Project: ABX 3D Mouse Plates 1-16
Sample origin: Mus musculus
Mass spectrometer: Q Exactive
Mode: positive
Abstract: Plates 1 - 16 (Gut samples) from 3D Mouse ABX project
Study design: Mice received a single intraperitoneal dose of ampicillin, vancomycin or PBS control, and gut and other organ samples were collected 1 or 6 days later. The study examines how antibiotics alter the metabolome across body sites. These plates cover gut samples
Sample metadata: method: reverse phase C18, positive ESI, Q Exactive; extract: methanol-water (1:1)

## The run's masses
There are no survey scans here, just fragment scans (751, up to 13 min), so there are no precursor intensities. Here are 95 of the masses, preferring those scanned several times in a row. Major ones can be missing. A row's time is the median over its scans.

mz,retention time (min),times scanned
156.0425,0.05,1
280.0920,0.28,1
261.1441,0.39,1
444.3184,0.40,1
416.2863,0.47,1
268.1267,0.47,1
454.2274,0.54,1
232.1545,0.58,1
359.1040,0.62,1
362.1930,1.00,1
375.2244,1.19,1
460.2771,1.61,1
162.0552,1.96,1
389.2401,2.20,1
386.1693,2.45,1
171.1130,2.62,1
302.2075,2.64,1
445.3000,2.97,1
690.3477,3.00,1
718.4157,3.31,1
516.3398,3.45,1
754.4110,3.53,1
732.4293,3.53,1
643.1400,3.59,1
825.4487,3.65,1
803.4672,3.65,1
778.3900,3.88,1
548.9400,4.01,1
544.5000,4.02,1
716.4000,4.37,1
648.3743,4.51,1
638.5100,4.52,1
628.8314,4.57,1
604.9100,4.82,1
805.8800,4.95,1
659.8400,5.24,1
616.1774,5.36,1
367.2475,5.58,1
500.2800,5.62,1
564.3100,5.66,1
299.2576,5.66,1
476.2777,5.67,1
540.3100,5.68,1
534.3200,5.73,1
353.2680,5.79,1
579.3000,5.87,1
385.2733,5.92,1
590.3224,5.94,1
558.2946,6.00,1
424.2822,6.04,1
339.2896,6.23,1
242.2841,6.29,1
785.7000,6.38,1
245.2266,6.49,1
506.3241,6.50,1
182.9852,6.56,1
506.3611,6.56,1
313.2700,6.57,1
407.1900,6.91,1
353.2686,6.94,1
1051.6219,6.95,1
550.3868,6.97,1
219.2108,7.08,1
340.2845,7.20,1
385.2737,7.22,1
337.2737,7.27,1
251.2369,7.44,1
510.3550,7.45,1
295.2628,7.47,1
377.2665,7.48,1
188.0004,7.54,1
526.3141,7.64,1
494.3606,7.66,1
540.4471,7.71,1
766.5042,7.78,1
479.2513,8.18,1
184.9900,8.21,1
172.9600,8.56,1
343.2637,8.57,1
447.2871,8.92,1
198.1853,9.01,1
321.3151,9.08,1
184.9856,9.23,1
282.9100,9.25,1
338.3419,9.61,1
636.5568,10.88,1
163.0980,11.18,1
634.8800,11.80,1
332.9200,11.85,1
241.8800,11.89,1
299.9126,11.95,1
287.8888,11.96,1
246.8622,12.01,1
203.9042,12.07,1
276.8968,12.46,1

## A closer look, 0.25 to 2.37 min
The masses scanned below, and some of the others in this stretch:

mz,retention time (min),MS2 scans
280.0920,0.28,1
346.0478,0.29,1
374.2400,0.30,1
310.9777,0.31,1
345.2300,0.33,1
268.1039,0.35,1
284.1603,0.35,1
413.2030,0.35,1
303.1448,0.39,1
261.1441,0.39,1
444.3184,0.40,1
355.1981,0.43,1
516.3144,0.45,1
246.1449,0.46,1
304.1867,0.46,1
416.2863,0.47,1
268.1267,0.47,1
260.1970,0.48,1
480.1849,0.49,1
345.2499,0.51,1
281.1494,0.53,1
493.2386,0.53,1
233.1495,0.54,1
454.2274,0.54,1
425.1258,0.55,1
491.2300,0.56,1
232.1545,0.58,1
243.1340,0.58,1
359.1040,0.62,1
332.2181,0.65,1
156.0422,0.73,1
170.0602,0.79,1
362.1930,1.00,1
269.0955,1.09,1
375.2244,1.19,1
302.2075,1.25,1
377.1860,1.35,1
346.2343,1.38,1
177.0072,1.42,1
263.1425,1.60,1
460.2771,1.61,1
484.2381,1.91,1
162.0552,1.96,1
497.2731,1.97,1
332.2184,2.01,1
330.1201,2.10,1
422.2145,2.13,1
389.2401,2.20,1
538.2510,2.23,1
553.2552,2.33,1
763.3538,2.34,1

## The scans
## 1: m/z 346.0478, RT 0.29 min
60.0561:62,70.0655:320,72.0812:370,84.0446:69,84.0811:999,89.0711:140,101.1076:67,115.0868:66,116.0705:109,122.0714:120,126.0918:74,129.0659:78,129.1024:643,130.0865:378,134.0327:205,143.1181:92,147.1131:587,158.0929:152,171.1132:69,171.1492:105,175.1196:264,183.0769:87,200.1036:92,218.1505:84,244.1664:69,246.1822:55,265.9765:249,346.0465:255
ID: Small ions: 143.1181 C7H15N2O+, 130.0865 C6H12NO2+, 129.1024 C6H13N2O+, 129.0659 C5H9N2O2+, 126.0918 C7H12NO+, 122.0714 C6H8N3+, 116.0705 C5H10NO2+, 115.0868 C5H11N2O+, 101.1076 C5H13N2+, 89.0711 C3H9N2O+, 84.0811 C5H10N+, 84.0446 C4H6NO+, 72.0812 C4H10N+, 70.0655 C4H8N+. Often a marker: 84.0811 (lysine or pipecolate immonium), 70.0655 (proline immonium); isomers are possible.

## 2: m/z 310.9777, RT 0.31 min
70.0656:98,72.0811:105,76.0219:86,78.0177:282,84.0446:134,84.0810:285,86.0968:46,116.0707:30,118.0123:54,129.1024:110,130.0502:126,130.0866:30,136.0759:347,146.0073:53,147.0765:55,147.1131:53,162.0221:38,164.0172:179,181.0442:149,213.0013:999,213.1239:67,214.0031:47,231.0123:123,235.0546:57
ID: Mass differences fit HPO3 to 231.0123, H3PO4 to 213.0013. Small ions: 84.0810 C5H10N+, 84.0446 C4H6NO+, 72.0811 C4H10N+, 70.0656 C4H8N+. Often a marker: 84.0810 (lysine or pipecolate immonium); isomers are possible.

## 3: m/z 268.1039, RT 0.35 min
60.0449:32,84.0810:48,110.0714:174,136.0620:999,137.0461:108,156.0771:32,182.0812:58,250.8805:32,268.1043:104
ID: [M+H]+ of C10H13N5O4, probably Adenosine, Nc1ncnc2c1ncn2C1OC(CO)C(O)C1O. Likely class: Purine nucleosides.
Fragment ions: 268.1043 C10H14N5O4+ (precursor); 137.0461 C5H5N4O+; 136.0620 C5H6N5+ protonated adenine; 110.0714 C5H8N3+; 84.0810 C5H10N+
Candidates for C10H13N5O4 [M+H]+, with the chance of each: Adenosine, Nc1ncnc2c1ncn2C1OC(CO)C(O)C1O, p=0.89; none of these, p=0.11

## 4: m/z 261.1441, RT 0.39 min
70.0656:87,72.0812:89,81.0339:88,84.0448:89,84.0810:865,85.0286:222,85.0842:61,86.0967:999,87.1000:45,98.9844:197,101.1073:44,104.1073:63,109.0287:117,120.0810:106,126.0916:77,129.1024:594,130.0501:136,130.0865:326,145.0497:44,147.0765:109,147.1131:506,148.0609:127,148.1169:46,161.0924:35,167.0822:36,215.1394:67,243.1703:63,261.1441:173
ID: Ion C11H21N2O5+, likely [M+H]+ of C11H20N2O5; structure open. Likely class: Carboxylic acids and derivatives.
Fragment ions: 261.1441 C11H21N2O5+ (precursor); 215.1394 C10H19N2O3+ loss of CH2O2; 148.0609 C5H10NO4+; 147.1131 C6H15N2O2+; 147.0765 C5H11N2O3+; 145.0497 C6H9O4+; 130.0865 C6H12NO2+; 130.0501 C5H8NO3+; 129.1024 C6H13N2O+; 126.0916 C7H12NO+; 120.0810 C8H10N+; 109.0287 C6H5O2+; 104.1073 C5H14NO+; 101.1073 C5H13N2+; 86.0967 C5H12N+; 85.0286 C4H5O2+; 84.0810 C5H10N+; 84.0448 C4H6NO+; 81.0339 C5H5O+; 72.0812 C4H10N+; 70.0656 C4H8N+
Candidates for C11H20N2O5 [M+H]+, with the chance of each: Isoleucylglutamate, CCC(C)C(N)C(=O)NC(CCC(=O)O)C(=O)O, p=0.16; Leu-Glu, CC(C)CC(N)C(=O)NC(CCC(=O)O)C(=O)O, p=0.08; none of these, p=0.76

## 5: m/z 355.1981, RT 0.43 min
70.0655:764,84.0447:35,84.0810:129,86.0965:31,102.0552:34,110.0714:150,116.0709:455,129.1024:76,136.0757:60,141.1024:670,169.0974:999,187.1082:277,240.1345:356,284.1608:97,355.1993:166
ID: Likely CC(N)C(=O)N1CCCC1C(=O)NC(C)C(=O)N1CCCC1C(=O)O or a close isomer (C16H26N4O5, [M+H]+). Likely class: Polypeptides.
Fragment ions: 355.1993 C16H27N4O5+ (precursor); 284.1608 C13H22N3O4+ loss of C3H5NO; 240.1345 C11H18N3O3+; 187.1082 C8H15N2O3+; 169.0974 C8H13N2O2+; 141.1024 C7H13N2O+; 136.0757 C8H10NO+; 129.1024 C6H13N2O+; 116.0709 C5H10NO2+; 110.0714 C5H8N3+; 84.0810 C5H10N+; 70.0655 C4H8N+

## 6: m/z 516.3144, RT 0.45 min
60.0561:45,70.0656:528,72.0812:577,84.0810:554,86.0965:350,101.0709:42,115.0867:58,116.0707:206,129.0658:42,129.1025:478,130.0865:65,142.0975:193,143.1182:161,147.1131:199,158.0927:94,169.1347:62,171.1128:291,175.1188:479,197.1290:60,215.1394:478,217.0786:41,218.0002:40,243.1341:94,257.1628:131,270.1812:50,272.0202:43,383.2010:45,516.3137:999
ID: Ion C22H42N7O7+, likely [M+H]+ of C22H41N7O7; structure open. Likely class: Polypeptides. This scan alone may not settle the call.
Fragment ions: 516.3137 C22H42N7O7+ (precursor); 270.1812 C13H24N3O3+; 243.1341 C11H19N2O4+; 215.1394 C10H19N2O3+; 197.1290 C10H17N2O2+; 175.1188 C6H15N4O2+; 171.1128 C8H15N2O2+; 169.1347 C9H17N2O+; 158.0927 C6H12N3O2+; 147.1131 C6H15N2O2+; 143.1182 C7H15N2O+; 142.0975 C6H12N3O+; 130.0865 C6H12NO2+; 129.1025 C6H13N2O+; 129.0658 C5H9N2O2+; 116.0707 C5H10NO2+; 115.0867 C5H11N2O+; 101.0709 C4H9N2O+; 86.0965 C5H12N+; 84.0810 C5H10N+; 72.0812 C4H10N+; 70.0656 C4H8N+
Candidates for C22H41N7O7 [M+H]+, with the chance of each: CCC(C)C(NC(=O)C(NC(=O)C(N)CCC(=O)O)C(C)C)C(=O)NC(CCCNC(=N)N)C(=O)O (in silico), p=0.12; none of these, p=0.88

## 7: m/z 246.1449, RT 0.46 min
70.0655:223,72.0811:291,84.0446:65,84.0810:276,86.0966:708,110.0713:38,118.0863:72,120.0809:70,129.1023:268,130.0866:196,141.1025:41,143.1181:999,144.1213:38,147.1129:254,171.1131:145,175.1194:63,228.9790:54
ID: Ion C10H20N3O4+, likely [M+H]+ of C10H19N3O4; structure open. Likely class: Carboxylic acids and derivatives. This scan alone may not settle the call.
Fragment ions: 171.1131 C8H15N2O2+ loss of C2H5NO2; 147.1129 C6H15N2O2+ loss of C4H5NO2; 143.1181 C7H15N2O+; 141.1025 C7H13N2O+; 130.0866 C6H12NO2+; 129.1023 C6H13N2O+; 120.0809 C8H10N+; 118.0863 C5H12NO2+; 86.0966 C5H12N+; 84.0810 C5H10N+; 84.0446 C4H6NO+; 72.0811 C4H10N+; 70.0655 C4H8N+

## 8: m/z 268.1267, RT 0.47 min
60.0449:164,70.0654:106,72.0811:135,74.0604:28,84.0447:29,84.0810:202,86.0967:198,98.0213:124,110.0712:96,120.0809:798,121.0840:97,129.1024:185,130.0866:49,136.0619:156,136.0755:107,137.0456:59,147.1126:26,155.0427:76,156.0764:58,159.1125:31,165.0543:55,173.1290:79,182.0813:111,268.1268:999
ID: Appears at about the same time as scan 7, and the two masses fit one molecule, C10H19N3O4, as [M+H]+ there and [M+Na]+ here. So this ion is probably C10H19N3NaO4+.
Fragment ions: 268.1268 C10H19N3NaO4+ (precursor); 182.0813 C9H12NO3+; 173.1290 C8H17N2O2+ loss of C2H2NNaO2; 165.0543 C9H9O3+; 156.0764 C6H10N3O2+; 155.0427 C4H8N2NaO3+; 136.0755 C8H10NO+; 130.0866 C6H12NO2+; 129.1024 C6H13N2O+; 120.0809 C8H10N+; 110.0712 C5H8N3+; 98.0213 C2H5NNaO2+; 86.0967 C5H12N+; 84.0810 C5H10N+; 72.0811 C4H10N+; 70.0654 C4H8N+; 60.0449 C2H6NO+

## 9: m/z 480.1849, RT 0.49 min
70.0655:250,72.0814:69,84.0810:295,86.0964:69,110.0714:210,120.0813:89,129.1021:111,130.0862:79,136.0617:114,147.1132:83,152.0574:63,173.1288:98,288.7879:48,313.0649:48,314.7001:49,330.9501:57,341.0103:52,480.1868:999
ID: Small ions: 173.1288 C8H17N2O2+, 147.1132 C6H15N2O2+, 136.0617 C5H6N5+, 130.0862 C6H12NO2+, 129.1021 C6H13N2O+, 120.0813 C8H10N+, 110.0714 C5H8N3+, 86.0964 C5H12N+, 84.0810 C5H10N+, 72.0814 C4H10N+, 70.0655 C4H8N+. Often a marker: 136.0617 (protonated adenine), 120.0813 (phenylalanine immonium), 110.0714 (histidine immonium); isomers are possible.

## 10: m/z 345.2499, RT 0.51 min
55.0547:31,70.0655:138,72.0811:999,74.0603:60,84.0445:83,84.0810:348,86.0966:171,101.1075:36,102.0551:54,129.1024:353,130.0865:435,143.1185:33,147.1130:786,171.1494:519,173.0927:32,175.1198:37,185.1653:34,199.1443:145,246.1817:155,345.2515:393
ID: Tentatively valylvalyllysine, CC(C)C(N)C(=O)NC(C(=O)NC(CCCCN)C(=O)O)C(C)C or a related isomer (C16H32N4O4, [M+H]+). Likely class: Polypeptides.
Fragment ions: 345.2515 C16H33N4O4+ (precursor); 246.1817 C11H24N3O3+ loss of C5H9NO; 199.1443 C10H19N2O2+; 171.1494 C9H19N2O+; 147.1130 C6H15N2O2+; 130.0865 C6H12NO2+; 129.1024 C6H13N2O+; 102.0551 C4H8NO2+; 86.0966 C5H12N+; 84.0810 C5H10N+; 84.0445 C4H6NO+; 74.0603 C3H8NO+; 72.0811 C4H10N+; 70.0655 C4H8N+

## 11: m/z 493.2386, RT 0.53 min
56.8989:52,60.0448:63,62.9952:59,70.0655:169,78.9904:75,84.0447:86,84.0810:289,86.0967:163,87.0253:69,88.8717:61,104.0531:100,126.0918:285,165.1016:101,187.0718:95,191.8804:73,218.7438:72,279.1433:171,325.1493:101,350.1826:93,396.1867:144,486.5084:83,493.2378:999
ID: Ion C20H34N6NaO7+, likely [M+Na]+ of C20H34N6O7; structure open. Likely class: Polypeptides. This scan alone may not settle the call.
Fragment ions: 493.2378 C20H34N6NaO7+ (precursor); 350.1826 C16H24N5O4+; 325.1493 C12H22N4NaO5+; 187.0718 C7H11N2O4+; 165.1016 C9H13N2O+; 126.0918 C7H12NO+; 86.0967 C5H12N+; 84.0810 C5H10N+; 84.0447 C4H6NO+; 70.0655 C4H8N+; 60.0448 C2H6NO+

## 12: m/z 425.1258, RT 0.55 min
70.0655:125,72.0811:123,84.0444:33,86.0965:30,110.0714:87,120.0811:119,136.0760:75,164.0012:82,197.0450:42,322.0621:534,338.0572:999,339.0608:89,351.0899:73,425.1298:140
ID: Small ions: 136.0760 C8H10NO+, 120.0811 C8H10N+, 110.0714 C5H8N3+, 72.0811 C4H10N+, 70.0655 C4H8N+.

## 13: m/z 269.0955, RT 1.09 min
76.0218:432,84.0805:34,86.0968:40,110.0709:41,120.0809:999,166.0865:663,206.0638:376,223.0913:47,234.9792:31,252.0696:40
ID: Likely Cysteinyl-phenylalanine, NC(CS)C(=O)NC(Cc1ccccc1)C(=O)O or a close isomer (C12H16N2O3S, [M+H]+). Likely class: Carboxylic acids and derivatives.
Fragment ions: 206.0638 C11H12NOS+ loss of CH5NO2; 166.0865 C9H12NO2+; 120.0809 C8H10N+; 86.0968 C5H12N+; 76.0218 C2H6NS+

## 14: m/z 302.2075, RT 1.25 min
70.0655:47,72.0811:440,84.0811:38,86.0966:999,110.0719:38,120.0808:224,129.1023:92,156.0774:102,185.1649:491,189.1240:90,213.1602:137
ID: Tentatively Ile-Val-Ala, CCC(C)C(N)C(=O)NC(C(=O)NC(C)C(=O)O)C(C)C or a related isomer (C14H27N3O4, [M+H]+).
Fragment ions: 213.1602 C11H21N2O2+ loss of C3H7NO2; 189.1240 C8H17N2O3+; 185.1649 C10H21N2O+; 156.0774 C6H10N3O2+; 129.1023 C6H13N2O+; 120.0808 C8H10N+; 86.0966 C5H12N+; 72.0811 C4H10N+; 70.0655 C4H8N+
Candidates for C14H27N3O4 [M+H]+, with the chance of each: Ile-Val-Ala, CCC(C)C(N)C(=O)NC(C(=O)NC(C)C(=O)O)C(C)C, p=0.24; Val-Ile-Ala, CCC(C)C(NC(=O)C(N)C(C)C)C(=O)NC(C)C(=O)O, p=0.04; Leu-Val-Ala, CC(C)CC(N)C(=O)NC(C(=O)NC(C)C(=O)O)C(C)C, p=0.03; none of these, p=0.69

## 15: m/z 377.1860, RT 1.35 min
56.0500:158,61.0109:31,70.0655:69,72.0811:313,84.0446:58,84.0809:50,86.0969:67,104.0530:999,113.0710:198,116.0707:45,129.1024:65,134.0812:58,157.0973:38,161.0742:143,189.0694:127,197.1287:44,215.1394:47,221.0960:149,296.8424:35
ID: Small ions: 134.0812 C5H12NO3+, 129.1024 C6H13N2O+, 113.0710 C5H9N2O+, 86.0969 C5H12N+, 84.0809 C5H10N+, 84.0446 C4H6NO+, 72.0811 C4H10N+, 70.0655 C4H8N+, 56.0500 C3H6N+. Ranked ion formulas (unconfirmed): C15H29N4O5S+ 0.09.

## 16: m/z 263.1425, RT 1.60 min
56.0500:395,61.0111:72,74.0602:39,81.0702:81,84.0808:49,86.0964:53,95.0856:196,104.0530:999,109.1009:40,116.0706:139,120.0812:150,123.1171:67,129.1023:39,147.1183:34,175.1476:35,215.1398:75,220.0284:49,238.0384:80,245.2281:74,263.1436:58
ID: Ion C11H23N2O3S+, likely [M+H]+ of C11H22N2O3S; structure open. Likely class: Carboxylic acids and derivatives.
Fragment ions: 263.1436 C11H23N2O3S+ (precursor); 215.1398 C10H19N2O3+ loss of CH4S; 123.1171 C9H15+; 120.0812 C8H10N+; 116.0706 C5H10NO2+; 104.0530 C4H10NS+; 95.0856 C7H11+; 86.0964 C5H12N+; 84.0808 C5H10N+; 81.0702 C6H9+; 61.0111 C2H5S+; 56.0500 C3H6N+

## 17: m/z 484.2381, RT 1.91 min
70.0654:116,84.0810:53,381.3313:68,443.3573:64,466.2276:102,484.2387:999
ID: Best ion formula, uncertain: C19H35N5NaO8+. Another ion of the same compound would help confirm this.
Fragment ions: 484.2387 C19H35N5NaO8+ (precursor); 466.2276 C19H33N5NaO7+ loss of H2O; 84.0810 C5H10N+; 70.0654 C4H8N+

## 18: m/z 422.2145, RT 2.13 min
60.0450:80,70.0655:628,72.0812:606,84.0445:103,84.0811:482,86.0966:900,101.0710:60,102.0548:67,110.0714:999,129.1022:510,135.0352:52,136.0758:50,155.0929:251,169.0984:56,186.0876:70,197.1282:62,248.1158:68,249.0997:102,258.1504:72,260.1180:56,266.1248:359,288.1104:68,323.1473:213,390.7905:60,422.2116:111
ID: Small ions: 155.0929 C6H11N4O+, 136.0758 C8H10NO+, 129.1022 C6H13N2O+, 110.0714 C5H8N3+, 102.0548 C4H8NO2+, 101.0710 C4H9N2O+, 86.0966 C5H12N+, 84.0811 C5H10N+, 84.0445 C4H6NO+, 72.0812 C4H10N+, 70.0655 C4H8N+, 60.0450 C2H6NO+. Often a marker: 110.0714 (histidine immonium), 86.0966 (leucine or isoleucine immonium), 84.0811 (lysine or pipecolate immonium); isomers are possible.

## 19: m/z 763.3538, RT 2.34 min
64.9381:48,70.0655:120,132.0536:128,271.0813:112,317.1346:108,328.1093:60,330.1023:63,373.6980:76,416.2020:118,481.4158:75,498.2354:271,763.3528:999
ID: Ion C31H52N10NaO9S+, likely [M+Na]+ of C31H52N10O9S; structure open. Another ion of the same compound would help confirm this.
Fragment ions: 763.3528 C31H52N10NaO9S+ (precursor); 132.0536 C5H7N3Na+; 70.0655 C4H8N+

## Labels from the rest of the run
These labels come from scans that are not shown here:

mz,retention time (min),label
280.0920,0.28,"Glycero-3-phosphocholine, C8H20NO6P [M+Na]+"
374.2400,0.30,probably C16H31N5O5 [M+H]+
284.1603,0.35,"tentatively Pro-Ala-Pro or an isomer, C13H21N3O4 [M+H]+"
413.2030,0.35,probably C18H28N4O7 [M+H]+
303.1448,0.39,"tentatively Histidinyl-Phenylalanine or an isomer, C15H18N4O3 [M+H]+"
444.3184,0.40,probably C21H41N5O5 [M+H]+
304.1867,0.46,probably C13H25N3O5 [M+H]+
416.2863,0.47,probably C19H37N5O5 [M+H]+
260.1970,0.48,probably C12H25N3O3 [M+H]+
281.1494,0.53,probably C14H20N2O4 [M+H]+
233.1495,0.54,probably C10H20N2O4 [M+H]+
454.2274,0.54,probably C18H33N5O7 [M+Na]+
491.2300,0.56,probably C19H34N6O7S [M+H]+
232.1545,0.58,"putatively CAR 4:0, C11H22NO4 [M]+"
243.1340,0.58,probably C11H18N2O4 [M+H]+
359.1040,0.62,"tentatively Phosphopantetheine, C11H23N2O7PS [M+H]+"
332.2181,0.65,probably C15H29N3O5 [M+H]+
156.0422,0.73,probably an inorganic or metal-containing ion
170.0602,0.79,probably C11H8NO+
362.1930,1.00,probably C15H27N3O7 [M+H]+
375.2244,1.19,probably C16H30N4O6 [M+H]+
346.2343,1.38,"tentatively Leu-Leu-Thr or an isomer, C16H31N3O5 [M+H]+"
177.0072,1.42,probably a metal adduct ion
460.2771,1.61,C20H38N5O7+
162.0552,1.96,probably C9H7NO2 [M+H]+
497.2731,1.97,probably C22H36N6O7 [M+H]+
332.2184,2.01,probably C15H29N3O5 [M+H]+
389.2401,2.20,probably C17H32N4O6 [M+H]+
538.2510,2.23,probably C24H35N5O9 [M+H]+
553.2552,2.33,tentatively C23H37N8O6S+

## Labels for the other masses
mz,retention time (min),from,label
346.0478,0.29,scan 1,unassigned
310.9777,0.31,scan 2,unassigned
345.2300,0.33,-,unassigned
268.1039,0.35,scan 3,"likely Adenosine, C10H13N5O4 [M+H]+"
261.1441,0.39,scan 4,probably C11H20N2O5 [M+H]+
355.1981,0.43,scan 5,"likely CC(N)C(=O)N1CCCC1C(=O)NC(C)C(=O)N1CCCC1C(=O)O or an isomer, C16H26N4O5 [M+H]+"
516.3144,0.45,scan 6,probably C22H41N7O7 [M+H]+
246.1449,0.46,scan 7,probably C10H19N3O4 [M+H]+
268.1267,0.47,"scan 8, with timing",probably [M+Na]+ of the molecule that gives 246.1449 (C10H19N3O4)
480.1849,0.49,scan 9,unassigned
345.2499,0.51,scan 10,"tentatively valylvalyllysine or an isomer, C16H32N4O4 [M+H]+"
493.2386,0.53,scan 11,probably C20H34N6O7 [M+Na]+
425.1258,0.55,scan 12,unassigned
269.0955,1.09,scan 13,"likely Cysteinyl-phenylalanine or an isomer, C12H16N2O3S [M+H]+"
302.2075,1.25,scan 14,"tentatively Ile-Val-Ala or an isomer, C14H27N3O4 [M+H]+"
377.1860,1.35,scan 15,unassigned
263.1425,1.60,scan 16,probably C11H22N2O3S [M+H]+
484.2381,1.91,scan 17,tentatively C19H35N5NaO8+
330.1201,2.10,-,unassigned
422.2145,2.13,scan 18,unassigned
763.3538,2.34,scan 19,probably C31H52N10O9S [M+Na]+

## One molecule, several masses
- At 0.46 min, 2 masses probably come from one molecule, C10H19N3O4: 246.1449 [M+H]+ and 268.1267 [M+Na]+.